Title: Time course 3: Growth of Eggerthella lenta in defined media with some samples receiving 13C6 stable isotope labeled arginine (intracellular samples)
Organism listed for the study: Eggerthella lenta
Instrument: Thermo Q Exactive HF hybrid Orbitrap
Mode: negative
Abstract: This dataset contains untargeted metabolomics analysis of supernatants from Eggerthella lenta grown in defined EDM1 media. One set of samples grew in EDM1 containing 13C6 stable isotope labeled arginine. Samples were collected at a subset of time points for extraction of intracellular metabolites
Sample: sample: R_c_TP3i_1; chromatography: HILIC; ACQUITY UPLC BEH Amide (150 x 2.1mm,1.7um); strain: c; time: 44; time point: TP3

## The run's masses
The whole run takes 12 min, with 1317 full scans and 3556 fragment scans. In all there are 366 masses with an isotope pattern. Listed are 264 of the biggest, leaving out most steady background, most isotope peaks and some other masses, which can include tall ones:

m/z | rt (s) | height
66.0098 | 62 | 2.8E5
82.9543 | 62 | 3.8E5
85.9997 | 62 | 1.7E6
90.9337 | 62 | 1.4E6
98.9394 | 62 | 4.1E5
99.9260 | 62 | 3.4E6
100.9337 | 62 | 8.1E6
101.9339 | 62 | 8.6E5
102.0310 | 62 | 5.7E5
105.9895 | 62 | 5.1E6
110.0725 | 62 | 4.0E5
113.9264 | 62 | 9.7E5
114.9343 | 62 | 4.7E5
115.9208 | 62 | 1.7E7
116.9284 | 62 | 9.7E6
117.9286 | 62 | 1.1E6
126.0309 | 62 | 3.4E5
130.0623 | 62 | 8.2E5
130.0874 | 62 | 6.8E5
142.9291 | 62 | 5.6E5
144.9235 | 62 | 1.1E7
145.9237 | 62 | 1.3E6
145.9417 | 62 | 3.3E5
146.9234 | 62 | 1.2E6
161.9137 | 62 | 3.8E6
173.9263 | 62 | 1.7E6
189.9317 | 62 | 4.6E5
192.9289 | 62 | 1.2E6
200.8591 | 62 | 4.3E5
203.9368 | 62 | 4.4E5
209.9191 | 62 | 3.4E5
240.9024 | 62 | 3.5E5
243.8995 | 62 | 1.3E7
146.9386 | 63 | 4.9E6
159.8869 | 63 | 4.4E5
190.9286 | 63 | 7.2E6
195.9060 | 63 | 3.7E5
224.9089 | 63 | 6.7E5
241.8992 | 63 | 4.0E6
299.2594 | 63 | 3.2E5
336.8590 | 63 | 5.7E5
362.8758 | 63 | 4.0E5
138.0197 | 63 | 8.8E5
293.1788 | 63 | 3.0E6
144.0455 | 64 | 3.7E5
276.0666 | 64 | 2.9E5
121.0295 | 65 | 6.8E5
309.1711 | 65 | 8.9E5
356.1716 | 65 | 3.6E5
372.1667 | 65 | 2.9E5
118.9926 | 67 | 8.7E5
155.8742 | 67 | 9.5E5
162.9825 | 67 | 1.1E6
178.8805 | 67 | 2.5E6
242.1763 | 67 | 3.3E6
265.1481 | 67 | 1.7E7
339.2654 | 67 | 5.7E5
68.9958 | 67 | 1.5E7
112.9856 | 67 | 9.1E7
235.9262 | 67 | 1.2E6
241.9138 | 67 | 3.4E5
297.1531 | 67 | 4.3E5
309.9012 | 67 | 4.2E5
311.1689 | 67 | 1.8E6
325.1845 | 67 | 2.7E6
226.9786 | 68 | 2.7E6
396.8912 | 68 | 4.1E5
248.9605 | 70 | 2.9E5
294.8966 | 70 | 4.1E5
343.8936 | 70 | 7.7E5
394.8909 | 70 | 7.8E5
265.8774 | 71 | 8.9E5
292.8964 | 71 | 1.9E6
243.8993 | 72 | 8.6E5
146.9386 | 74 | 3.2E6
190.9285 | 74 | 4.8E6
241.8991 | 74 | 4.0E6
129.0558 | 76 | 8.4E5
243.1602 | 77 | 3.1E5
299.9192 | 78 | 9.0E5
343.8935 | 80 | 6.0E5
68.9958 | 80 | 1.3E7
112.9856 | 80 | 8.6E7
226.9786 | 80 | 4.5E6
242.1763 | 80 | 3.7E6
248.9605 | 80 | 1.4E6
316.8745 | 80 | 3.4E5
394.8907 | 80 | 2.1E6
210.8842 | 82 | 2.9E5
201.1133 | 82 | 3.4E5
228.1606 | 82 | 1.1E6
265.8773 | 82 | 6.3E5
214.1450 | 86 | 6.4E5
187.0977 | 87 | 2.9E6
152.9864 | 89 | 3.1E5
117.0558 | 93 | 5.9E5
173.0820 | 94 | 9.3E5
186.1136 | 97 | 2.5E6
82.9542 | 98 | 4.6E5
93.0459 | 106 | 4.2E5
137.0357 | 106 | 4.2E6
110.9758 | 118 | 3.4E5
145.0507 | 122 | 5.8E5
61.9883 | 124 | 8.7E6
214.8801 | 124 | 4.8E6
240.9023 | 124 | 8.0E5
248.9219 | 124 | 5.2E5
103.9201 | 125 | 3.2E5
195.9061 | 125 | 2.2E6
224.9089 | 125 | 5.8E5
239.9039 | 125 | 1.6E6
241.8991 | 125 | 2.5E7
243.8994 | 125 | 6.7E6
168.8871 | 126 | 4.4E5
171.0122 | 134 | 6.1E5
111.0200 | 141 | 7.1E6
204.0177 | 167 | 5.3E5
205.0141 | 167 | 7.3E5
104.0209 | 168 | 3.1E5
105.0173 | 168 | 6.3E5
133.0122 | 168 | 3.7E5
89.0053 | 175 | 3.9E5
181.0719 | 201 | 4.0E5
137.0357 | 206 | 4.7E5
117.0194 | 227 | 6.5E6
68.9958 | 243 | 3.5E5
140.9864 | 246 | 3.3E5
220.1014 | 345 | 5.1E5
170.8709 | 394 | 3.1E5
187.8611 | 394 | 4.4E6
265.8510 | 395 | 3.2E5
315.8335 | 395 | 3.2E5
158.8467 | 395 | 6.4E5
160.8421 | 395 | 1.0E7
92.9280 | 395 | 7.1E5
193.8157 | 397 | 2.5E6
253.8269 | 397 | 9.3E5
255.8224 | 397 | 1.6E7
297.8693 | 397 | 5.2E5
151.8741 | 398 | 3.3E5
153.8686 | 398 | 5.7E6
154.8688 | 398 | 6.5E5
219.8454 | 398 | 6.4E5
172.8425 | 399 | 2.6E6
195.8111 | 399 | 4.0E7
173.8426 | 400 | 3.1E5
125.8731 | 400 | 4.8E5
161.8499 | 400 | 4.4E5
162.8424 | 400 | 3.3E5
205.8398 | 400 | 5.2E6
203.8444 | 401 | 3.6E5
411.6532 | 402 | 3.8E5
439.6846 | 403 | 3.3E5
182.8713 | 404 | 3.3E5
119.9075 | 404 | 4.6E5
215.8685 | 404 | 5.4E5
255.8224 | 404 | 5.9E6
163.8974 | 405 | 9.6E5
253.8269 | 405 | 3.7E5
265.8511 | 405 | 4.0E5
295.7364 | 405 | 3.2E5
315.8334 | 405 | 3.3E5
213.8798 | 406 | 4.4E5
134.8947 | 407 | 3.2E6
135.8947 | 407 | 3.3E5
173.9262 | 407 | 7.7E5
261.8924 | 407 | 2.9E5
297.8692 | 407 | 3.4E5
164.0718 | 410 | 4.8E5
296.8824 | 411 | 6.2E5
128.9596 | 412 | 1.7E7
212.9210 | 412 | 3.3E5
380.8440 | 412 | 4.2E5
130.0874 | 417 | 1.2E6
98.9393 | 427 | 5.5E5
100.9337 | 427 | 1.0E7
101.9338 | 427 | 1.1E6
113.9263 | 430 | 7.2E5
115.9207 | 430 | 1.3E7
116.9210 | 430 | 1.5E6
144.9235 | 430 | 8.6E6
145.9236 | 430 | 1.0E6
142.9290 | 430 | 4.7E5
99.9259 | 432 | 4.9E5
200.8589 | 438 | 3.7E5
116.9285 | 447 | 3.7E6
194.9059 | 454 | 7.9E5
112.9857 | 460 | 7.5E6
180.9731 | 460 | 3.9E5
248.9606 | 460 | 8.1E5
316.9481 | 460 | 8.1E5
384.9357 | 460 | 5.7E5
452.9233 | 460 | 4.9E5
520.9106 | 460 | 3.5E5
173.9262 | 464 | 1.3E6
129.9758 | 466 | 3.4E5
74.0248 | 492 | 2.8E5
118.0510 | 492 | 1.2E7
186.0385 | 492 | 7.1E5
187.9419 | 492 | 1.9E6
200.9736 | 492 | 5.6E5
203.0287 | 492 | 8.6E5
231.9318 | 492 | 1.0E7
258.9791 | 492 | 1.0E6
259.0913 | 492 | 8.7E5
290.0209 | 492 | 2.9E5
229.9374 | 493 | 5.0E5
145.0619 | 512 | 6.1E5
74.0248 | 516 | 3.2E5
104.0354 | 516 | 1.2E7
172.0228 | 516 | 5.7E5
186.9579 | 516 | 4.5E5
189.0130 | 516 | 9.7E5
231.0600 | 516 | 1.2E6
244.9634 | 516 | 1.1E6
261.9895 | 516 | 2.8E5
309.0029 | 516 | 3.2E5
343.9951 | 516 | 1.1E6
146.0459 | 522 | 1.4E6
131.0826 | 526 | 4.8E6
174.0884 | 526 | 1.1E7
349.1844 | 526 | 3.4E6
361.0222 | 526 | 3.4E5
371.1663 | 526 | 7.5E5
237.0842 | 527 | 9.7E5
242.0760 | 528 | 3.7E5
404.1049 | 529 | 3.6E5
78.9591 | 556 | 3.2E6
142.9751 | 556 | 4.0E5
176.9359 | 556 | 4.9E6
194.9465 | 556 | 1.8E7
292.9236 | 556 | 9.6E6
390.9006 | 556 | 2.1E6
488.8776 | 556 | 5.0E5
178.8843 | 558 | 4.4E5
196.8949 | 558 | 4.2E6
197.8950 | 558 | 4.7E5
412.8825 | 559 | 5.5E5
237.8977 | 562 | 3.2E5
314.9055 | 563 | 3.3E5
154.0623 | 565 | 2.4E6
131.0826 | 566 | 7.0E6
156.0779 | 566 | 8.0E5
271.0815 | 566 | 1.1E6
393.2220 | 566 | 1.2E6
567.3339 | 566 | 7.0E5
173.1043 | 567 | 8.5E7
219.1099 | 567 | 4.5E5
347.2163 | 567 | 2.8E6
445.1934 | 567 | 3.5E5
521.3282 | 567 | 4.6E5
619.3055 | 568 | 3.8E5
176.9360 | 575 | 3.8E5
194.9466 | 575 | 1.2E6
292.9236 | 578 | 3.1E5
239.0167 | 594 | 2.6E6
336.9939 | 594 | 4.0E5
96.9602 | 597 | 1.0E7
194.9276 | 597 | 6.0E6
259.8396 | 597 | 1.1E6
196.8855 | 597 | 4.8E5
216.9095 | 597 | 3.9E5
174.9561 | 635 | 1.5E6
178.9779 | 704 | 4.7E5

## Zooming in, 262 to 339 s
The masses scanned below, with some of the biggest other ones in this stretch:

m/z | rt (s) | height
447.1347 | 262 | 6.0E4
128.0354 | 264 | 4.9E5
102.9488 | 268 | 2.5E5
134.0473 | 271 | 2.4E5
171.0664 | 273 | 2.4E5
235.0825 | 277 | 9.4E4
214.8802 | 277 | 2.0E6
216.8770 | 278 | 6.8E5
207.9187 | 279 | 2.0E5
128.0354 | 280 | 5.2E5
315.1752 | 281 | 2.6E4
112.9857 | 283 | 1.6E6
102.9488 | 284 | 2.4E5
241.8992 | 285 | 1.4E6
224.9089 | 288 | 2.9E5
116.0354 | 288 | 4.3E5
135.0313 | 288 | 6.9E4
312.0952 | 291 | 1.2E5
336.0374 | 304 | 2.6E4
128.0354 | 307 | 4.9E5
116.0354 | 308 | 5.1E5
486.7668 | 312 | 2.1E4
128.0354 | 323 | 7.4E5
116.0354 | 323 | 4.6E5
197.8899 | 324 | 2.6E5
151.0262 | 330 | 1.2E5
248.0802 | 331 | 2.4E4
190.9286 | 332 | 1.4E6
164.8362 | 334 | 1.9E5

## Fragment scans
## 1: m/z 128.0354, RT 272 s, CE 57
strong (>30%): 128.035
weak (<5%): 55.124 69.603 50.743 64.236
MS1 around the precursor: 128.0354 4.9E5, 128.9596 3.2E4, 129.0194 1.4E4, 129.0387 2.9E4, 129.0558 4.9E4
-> Composition C5H6NO3-; not identified further. This scan alone may not settle the call.

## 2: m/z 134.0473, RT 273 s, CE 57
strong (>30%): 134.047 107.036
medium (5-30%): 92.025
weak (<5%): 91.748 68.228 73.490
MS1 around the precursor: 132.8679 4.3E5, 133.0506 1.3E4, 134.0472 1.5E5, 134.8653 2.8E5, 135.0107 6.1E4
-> Likely Adenine, Nc1nc[nH]c2ncnc1-2 (C5H5N5, [M-H]-). (p = 0.80).
Ranked candidates for C5H5N5 [M-H]-:
- Adenine, Nc1nc[nH]c2ncnc1-2 (80%)
- 3H-imidazo[4,5-b]pyrazin-5-amine, Nc1cnc2nc[nH]c2n1 (4%)
- 2-Aminopurine, Nc1ncc2[nH]cnc2n1 (4%)
- none of these (12%)
Fragment ions:
- m/z 92.025 C4H2N3- loss of CH2N2
- m/z 107.036 C4H3N4- loss of HCN
- m/z 134.047 precursor

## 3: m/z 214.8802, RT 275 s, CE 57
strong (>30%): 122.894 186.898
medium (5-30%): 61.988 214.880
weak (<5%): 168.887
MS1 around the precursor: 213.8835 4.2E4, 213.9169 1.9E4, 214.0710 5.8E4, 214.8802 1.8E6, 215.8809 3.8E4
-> Reads as inorganic or metal-containing ion. (p = 0.80)

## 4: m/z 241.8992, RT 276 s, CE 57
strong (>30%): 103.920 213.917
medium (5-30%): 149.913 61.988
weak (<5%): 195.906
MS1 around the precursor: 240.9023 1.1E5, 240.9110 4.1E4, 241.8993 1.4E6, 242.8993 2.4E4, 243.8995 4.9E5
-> Reads as inorganic or metal-containing ion. (p = 0.80)

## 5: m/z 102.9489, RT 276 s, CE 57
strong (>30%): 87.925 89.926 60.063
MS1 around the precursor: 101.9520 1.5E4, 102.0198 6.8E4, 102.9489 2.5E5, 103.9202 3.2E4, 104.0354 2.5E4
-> Reads as inorganic or metal-containing ion. This scan alone may not settle the call. (p = 0.78)

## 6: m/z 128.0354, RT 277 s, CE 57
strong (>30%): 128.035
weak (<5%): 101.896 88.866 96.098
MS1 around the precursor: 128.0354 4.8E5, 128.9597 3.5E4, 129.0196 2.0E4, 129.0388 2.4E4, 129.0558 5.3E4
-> Composition C5H6NO3-; not identified further.

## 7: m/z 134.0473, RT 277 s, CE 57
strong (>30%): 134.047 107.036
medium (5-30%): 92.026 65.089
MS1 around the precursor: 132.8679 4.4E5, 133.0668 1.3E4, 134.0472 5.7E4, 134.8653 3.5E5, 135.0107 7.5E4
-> Composition C5H4N5-; not identified further. (p = 1.00).
Fragment ions:
- m/z 92.026 C4H2N3- loss of CH2N2
- m/z 107.036 C4H3N4- loss of HCN
- m/z 134.047 precursor

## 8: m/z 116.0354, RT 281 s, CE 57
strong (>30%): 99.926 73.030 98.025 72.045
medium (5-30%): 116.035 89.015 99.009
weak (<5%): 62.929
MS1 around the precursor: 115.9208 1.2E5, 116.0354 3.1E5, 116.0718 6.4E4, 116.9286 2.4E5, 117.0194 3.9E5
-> Composition C4H6NO3-; not identified further. (p = 1.00).
Fragment ions:
- m/z 72.045 C3H6NO- loss of CO2
- m/z 73.030 C3H5O2- loss of HNCO
- m/z 98.025 C4H4NO2- loss of H2O
- m/z 99.009 C4H3O3- loss of NH3
- m/z 116.035 precursor

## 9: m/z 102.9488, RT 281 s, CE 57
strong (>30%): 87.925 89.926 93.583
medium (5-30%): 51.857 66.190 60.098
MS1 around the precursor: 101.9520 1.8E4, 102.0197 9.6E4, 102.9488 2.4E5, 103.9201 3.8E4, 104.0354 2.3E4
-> Reads as inorganic or metal-containing ion. This scan alone may not settle the call. (p = 0.78)

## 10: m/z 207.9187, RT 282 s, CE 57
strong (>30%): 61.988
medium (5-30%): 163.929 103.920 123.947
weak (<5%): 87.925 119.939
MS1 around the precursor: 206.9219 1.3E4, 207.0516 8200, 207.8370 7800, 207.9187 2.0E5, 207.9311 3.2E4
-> Reads as inorganic or metal-containing ion. (p = 0.80)

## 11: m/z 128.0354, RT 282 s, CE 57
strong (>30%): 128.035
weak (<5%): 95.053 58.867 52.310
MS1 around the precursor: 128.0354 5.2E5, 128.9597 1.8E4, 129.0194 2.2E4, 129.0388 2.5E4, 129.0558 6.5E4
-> Composition C5H6NO3-; not identified further. This scan alone may not settle the call.

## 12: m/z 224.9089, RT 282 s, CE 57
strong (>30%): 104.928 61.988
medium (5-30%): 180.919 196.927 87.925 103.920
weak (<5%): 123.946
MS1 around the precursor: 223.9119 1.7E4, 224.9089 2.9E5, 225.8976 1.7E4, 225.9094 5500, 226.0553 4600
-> Reads as inorganic or metal-containing ion. (p = 0.80)

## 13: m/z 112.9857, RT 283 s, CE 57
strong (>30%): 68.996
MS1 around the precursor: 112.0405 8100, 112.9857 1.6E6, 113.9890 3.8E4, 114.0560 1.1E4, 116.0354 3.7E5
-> Likely Trifluoroacetic acid, O=C(O)C(F)(F)F (C2HF3O2, [M-H]-). This scan alone may not settle the call. (p = 0.76).
Ranked candidates for C2HF3O2 [M-H]-:
- Trifluoroacetic acid, O=C(O)C(F)(F)F (76%)
- none of these (24%)
Fragment ions:
- m/z 68.996 CF3- loss of CO2

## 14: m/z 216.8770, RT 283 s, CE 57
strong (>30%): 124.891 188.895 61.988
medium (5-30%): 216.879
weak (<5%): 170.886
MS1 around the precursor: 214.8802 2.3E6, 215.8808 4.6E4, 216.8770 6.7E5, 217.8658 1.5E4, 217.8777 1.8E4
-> Reads as inorganic or metal-containing ion. (p = 0.80)

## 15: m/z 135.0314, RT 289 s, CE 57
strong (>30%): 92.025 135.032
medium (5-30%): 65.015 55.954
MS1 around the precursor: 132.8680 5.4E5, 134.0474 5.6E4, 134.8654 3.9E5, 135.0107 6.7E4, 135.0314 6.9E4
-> Composition C5H3N4O-; not identified further. (p = 1.00).
Fragment ions:
- m/z 65.015 C3HN2- loss of C2H2N2O
- m/z 92.025 C4H2N3- loss of HNCO
- m/z 135.032 precursor

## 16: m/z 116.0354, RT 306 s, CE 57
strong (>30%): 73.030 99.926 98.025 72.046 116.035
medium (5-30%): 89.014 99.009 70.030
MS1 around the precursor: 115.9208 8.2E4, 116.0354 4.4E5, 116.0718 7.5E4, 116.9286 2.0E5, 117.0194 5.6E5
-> Composition C4H6NO3-; not identified further. (p = 1.00).
Fragment ions:
- m/z 70.030 C3H4NO- loss of CH2O2
- m/z 72.046 C3H6NO- loss of CO2
- m/z 73.030 C3H5O2- loss of HNCO
- m/z 98.025 C4H4NO2- loss of H2O
- m/z 99.009 C4H3O3- loss of NH3
- m/z 116.035 precursor

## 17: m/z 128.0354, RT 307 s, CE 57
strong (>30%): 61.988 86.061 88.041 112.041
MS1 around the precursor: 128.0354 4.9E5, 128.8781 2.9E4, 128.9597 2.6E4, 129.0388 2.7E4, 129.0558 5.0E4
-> Composition C5H6NO3-; not identified further. (p = 0.97)

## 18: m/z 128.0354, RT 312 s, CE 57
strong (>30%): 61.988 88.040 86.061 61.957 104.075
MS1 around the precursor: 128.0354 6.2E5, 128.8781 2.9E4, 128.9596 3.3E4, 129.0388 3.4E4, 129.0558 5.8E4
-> Composition C5H6NO3-; not identified further. (p = 0.99)

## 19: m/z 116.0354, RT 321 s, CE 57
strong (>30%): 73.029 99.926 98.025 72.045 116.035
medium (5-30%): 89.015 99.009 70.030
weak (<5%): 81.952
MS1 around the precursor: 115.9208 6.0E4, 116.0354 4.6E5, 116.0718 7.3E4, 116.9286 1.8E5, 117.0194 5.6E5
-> Composition C4H6NO3-; not identified further. (p = 1.00).
Fragment ions:
- m/z 70.030 C3H4NO- loss of CH2O2
- m/z 72.045 C3H6NO- loss of CO2
- m/z 73.029 C3H5O2- loss of HNCO
- m/z 98.025 C4H4NO2- loss of H2O
- m/z 99.009 C4H3O3- loss of NH3
- m/z 116.035 precursor

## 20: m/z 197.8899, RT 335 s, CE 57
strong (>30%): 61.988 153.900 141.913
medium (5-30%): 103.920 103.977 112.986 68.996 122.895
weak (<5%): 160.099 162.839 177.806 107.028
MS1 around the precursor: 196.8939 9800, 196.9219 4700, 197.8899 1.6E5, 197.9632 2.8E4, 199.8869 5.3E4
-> Reads as inorganic or metal-containing ion. (p = 0.80)

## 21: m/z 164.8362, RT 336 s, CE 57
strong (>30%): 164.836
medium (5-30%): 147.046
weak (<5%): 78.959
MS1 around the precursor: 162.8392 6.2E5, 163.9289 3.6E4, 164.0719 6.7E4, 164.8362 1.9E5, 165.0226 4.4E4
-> Reads as inorganic or metal-containing ion. This scan alone may not settle the call. (p = 0.78)

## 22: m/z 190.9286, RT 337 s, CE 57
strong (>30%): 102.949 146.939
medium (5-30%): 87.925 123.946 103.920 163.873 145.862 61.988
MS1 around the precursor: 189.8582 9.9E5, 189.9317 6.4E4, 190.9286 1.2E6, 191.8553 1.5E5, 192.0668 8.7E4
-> Reads as inorganic or metal-containing ion. (p = 0.80)

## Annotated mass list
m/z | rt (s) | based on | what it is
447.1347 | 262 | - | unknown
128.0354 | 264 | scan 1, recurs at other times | probably C5H6NO3- (perhaps background, or a peak's tail)
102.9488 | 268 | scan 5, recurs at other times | probably an inorganic or metal-containing ion (perhaps background, or a peak's tail)
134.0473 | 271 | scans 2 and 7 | likely Adenine, C5H5N5 [M-H]-
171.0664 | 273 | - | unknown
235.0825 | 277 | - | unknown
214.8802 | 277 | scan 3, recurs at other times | probably an inorganic or metal-containing ion (perhaps background, or a peak's tail)
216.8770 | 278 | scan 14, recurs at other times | probably an inorganic or metal-containing ion (perhaps background, or a peak's tail)
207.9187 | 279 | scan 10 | probably an inorganic or metal-containing ion
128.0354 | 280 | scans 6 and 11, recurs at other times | probably C5H6NO3- (perhaps background, or a peak's tail)
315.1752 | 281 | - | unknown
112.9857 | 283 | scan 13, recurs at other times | likely Trifluoroacetic acid, C2HF3O2 [M-H]-, usually a lab contaminant (perhaps background, or a peak's tail)
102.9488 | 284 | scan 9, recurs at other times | probably an inorganic or metal-containing ion (perhaps background, or a peak's tail)
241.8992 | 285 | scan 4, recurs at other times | probably an inorganic or metal-containing ion (perhaps background, or a peak's tail)
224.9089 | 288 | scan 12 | probably an inorganic or metal-containing ion
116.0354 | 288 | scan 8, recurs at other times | C4H6NO3- (perhaps background, or a peak's tail)
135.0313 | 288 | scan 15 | C5H3N4O-
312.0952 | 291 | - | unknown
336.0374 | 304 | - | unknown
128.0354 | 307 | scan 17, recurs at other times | C5H6NO3- (perhaps background, or a peak's tail)
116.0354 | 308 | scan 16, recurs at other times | C4H6NO3- (perhaps background, or a peak's tail)
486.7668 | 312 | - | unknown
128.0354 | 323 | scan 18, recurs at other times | C5H6NO3- (perhaps background, or a peak's tail)
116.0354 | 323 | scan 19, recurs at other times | C4H6NO3- (perhaps background, or a peak's tail)
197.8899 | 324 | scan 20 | probably an inorganic or metal-containing ion
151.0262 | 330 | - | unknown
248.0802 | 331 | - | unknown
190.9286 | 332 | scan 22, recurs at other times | probably an inorganic or metal-containing ion (perhaps background, or a peak's tail)
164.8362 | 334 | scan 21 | probably an inorganic or metal-containing ion